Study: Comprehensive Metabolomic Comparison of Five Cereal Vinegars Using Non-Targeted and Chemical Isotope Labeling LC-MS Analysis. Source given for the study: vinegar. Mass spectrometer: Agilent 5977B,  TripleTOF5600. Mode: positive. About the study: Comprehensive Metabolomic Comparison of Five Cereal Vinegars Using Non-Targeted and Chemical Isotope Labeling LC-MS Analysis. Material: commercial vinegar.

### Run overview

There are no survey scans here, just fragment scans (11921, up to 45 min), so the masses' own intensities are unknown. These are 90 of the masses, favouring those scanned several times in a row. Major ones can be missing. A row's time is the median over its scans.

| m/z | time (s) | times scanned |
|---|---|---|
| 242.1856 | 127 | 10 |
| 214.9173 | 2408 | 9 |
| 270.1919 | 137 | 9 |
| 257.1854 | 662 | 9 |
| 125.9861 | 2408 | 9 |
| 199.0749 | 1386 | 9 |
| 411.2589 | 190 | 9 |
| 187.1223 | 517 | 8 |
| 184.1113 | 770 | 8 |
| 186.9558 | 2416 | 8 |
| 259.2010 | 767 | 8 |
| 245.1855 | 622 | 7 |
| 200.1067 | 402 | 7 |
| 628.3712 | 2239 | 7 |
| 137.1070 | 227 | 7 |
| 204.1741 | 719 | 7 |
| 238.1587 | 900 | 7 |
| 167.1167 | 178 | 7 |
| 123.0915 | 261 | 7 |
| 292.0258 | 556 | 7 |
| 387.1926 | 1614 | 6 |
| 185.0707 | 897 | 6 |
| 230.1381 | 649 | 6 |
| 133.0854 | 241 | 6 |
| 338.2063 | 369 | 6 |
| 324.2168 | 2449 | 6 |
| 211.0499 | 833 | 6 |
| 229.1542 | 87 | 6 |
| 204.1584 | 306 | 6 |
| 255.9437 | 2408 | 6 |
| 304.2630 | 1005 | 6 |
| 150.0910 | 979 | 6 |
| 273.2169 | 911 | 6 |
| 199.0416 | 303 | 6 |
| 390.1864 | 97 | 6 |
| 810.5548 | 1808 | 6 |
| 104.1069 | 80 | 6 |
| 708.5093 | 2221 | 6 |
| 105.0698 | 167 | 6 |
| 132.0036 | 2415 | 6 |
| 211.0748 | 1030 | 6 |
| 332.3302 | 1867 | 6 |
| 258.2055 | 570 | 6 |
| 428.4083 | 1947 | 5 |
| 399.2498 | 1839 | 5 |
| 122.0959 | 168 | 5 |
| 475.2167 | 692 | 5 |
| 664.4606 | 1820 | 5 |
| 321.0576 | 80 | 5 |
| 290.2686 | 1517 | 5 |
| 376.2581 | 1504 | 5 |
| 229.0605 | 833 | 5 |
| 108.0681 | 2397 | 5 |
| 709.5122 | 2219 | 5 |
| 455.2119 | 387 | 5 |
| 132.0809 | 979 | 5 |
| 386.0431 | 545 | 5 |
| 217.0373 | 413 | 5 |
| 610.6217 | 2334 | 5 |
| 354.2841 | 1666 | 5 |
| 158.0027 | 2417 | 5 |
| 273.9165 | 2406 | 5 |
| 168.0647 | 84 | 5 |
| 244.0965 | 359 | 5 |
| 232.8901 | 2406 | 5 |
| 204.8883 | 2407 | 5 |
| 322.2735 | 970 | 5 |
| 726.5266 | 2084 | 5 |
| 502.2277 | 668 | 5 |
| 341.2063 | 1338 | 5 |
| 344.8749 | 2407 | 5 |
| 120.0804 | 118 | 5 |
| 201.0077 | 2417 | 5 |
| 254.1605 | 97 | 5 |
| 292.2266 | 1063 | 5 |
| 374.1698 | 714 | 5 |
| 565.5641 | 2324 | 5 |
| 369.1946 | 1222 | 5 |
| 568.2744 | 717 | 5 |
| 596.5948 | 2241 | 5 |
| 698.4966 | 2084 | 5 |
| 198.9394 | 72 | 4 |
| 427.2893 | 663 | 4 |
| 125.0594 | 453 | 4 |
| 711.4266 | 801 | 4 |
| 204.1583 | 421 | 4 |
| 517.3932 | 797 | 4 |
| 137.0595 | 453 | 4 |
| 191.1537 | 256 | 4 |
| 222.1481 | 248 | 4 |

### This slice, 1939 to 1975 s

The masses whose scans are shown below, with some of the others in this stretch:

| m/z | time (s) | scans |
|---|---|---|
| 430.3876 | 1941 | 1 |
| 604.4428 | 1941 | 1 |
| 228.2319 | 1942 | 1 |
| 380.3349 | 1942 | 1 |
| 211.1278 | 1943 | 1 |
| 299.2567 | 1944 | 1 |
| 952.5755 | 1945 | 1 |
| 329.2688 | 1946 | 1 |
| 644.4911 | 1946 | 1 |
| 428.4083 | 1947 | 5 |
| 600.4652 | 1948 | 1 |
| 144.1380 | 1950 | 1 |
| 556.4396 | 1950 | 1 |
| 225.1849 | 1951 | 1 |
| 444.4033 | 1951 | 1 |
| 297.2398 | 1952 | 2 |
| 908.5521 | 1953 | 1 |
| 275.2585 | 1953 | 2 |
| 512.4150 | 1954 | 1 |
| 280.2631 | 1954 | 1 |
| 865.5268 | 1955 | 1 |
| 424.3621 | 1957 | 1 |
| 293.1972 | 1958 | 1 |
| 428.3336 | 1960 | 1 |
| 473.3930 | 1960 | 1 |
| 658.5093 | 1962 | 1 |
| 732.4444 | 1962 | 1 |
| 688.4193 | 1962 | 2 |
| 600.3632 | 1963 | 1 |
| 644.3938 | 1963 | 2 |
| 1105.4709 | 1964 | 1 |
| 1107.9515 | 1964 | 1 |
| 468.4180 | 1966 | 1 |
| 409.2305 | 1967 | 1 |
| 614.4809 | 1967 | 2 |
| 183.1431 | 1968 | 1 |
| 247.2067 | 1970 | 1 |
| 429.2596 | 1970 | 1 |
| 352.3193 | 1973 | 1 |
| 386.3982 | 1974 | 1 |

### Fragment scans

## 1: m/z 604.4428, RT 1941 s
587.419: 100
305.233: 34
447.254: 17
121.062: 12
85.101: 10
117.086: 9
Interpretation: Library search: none. Formula candidates: C38H58N3O3+, score 0.23. Losses from the precursor: NH3 to 587.419. By mass alone: 85.101 C6H13+.

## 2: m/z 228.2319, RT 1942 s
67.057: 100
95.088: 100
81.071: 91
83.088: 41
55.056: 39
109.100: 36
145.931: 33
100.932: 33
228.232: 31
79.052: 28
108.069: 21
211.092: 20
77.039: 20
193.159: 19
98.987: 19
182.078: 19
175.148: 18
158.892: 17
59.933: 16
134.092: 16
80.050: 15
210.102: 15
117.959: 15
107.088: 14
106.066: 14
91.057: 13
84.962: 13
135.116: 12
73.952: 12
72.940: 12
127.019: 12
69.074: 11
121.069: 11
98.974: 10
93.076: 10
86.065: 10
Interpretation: Tentative composition C14H30NO+. Some main peaks are unassigned, so the spectrum may be mixed.

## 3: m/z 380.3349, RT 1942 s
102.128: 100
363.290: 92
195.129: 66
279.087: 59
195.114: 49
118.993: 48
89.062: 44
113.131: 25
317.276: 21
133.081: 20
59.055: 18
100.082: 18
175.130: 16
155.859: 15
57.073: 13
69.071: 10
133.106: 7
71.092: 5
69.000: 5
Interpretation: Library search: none. Formula: undetermined. By mass alone: 102.128 C6H16N+, 69.071 C5H9+.

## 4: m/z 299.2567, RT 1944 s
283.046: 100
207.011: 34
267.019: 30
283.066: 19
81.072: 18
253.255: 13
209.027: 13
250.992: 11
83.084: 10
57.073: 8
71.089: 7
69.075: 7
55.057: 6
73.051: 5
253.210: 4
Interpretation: Likely formula C18H34O3 ([M+H]+, ion C18H35O3+). Some main peaks are unassigned, so the spectrum may be mixed.

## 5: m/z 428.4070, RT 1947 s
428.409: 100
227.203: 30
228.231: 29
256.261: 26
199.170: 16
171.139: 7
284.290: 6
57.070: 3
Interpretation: Likely formula C26H53NO3 ([M+H]+, ion C26H54NO3+).

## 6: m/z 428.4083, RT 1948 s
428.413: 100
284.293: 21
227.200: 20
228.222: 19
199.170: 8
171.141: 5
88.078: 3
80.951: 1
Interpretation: Tentative composition C26H54NO3+.

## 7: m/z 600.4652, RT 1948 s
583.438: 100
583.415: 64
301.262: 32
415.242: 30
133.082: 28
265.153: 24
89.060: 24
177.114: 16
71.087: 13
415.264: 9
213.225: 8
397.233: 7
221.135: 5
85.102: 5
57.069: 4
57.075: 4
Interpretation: Composition C30H66NO10+; not identified further.

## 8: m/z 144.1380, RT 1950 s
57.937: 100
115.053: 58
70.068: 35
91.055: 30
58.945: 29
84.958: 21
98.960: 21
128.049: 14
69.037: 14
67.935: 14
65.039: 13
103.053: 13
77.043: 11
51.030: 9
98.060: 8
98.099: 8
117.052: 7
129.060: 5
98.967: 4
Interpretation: Tentative composition C8H18NO+. Some main peaks are unassigned, so the spectrum may be mixed.

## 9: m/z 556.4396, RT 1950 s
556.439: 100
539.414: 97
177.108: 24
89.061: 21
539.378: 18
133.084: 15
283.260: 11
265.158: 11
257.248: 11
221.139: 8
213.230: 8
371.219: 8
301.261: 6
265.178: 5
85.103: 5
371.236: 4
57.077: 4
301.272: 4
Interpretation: Tentative composition C28H62NO9+. The call may need more than this one scan.
Assigned peaks: 556.439: precursor | 539.414: C28H59O9+ loss of NH3 | 301.272: C18H37O3+ | 265.178: C16H25O3+ | 257.248: C16H33O2+ | 221.139: C10H21O5+
Ranked candidates for C28H58O9 [M+NH4]+: 0.51 Octaethylene glycol monododecyl ether, CCCCCCCCCCCCOCCOCCOCCOCCOCCOCCOCCOCCO | 0.03 CCCCCCCCCCOCCOCCOCCOCCOCCOCCOCCOCCOCC | 0.46 not listed

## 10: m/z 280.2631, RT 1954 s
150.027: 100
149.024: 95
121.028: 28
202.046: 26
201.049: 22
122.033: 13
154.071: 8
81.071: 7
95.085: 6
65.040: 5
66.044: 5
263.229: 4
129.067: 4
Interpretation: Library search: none. Formula: undetermined. By mass alone: 95.085 C7H11+, 81.071 C6H9+.

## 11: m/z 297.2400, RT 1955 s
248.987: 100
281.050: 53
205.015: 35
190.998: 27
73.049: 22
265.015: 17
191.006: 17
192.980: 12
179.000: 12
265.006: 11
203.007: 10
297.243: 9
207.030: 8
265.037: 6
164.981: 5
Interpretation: Likely siloxane background ion.

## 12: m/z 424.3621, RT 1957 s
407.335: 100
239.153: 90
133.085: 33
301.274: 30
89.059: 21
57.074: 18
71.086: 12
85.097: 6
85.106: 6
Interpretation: [M+NH4]+ of C22H46O6; probably Laureth-5, CCCCCCCCCCCCOCCOCCOCCOCCOCCO or a near isomer.
Assigned peaks: 407.335: C22H47O6+ loss of NH3 | 71.086: C5H11+

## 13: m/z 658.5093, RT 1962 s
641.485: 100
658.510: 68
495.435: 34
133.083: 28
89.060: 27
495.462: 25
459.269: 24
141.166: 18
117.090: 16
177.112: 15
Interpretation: Tentative composition C33H72NO11+.
Assigned peaks: 658.510: precursor | 641.485: C33H69O11+ loss of NH3 | 177.112: C8H17O4+ | 117.090: C6H13O2+ | 89.060: C4H9O2+

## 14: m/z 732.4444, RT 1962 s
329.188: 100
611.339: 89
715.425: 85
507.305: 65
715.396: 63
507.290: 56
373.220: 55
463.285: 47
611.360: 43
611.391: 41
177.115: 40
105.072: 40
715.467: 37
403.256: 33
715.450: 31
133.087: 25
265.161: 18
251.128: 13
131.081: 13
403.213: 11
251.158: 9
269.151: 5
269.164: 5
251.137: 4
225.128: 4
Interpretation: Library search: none. Formula: undetermined. By mass alone: 133.087 C6H13O3+, 131.081 C5H11N2O2+. Commonly read as 133.087 (polyethylene glycol unit), though other structures fit.

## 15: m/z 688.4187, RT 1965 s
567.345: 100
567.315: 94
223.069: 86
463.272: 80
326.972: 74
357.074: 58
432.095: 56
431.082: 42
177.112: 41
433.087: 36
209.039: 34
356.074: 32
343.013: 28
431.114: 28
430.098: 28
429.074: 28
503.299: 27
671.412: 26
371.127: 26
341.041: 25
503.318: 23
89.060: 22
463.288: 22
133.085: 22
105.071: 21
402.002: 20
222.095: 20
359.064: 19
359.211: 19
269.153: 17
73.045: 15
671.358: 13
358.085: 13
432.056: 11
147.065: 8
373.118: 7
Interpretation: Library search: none. Formula: undetermined. By mass alone: 105.071 C8H9+, 89.060 C4H9O2+. Commonly read as 89.060 (polyethylene glycol unit), though other structures fit.

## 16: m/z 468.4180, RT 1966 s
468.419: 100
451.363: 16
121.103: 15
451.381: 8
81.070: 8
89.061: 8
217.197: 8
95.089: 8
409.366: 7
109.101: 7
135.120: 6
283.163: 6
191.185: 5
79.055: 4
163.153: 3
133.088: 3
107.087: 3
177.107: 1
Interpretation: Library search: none. Formula: undetermined. By mass alone: 109.101 C8H13+, 107.087 C8H11+, 89.061 C4H9O2+, 81.070 C6H9+, 79.055 C6H7+. Commonly read as 89.061 (polyethylene glycol unit), though other structures fit.

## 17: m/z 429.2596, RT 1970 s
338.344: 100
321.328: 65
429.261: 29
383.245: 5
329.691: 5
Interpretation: Tentative composition C24H38NaO5+. A better scan would help confirm this.

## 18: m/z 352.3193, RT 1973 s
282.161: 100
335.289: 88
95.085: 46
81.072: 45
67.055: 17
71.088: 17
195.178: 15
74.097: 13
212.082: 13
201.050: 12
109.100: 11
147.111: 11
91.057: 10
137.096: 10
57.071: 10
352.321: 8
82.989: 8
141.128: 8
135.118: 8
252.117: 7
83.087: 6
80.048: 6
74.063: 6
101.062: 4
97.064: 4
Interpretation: Tentative composition C22H42NO2+.

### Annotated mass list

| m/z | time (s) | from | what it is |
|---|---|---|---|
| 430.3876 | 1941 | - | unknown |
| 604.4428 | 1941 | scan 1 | unknown |
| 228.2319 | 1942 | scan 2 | tentatively C14H30NO+ (the spectrum may be mixed) |
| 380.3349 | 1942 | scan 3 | unknown |
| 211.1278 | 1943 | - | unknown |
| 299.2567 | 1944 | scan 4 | probably C18H34O3 [M+H]+ (the spectrum may be mixed) |
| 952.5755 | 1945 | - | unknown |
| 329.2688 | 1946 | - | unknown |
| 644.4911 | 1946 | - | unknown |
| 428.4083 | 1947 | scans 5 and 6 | probably C26H53NO3 [M+H]+ |
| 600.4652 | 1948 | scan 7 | probably C30H66NO10+ |
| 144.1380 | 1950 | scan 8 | tentatively C8H18NO+ (the spectrum may be mixed) |
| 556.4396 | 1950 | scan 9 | tentatively C28H62NO9+ |
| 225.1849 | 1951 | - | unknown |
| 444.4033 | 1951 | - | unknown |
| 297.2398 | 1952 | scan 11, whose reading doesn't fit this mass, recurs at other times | unknown (perhaps background, or a peak's tail) |
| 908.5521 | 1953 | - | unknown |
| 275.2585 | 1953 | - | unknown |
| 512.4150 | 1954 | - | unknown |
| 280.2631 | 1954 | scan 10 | unknown |
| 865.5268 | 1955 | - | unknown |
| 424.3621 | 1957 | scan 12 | likely Laureth-5 or an isomer, C22H46O6 [M+NH4]+, usually a lab contaminant |
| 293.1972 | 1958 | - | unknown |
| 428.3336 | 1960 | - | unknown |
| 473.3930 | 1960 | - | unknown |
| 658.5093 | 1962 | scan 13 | tentatively C33H72NO11+ |
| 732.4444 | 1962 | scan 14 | unknown |
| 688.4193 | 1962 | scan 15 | unknown |
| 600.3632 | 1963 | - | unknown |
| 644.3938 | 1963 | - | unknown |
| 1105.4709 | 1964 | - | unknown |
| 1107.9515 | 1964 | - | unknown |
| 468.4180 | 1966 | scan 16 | unknown |
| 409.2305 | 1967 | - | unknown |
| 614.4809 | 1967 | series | probably a PEG-type polymer or detergent, one of a series with steps of C2H4O |
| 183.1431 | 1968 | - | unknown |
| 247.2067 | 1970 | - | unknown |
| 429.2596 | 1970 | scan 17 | tentatively C24H38NaO5+ |
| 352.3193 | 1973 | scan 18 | tentatively C22H42NO2+ |
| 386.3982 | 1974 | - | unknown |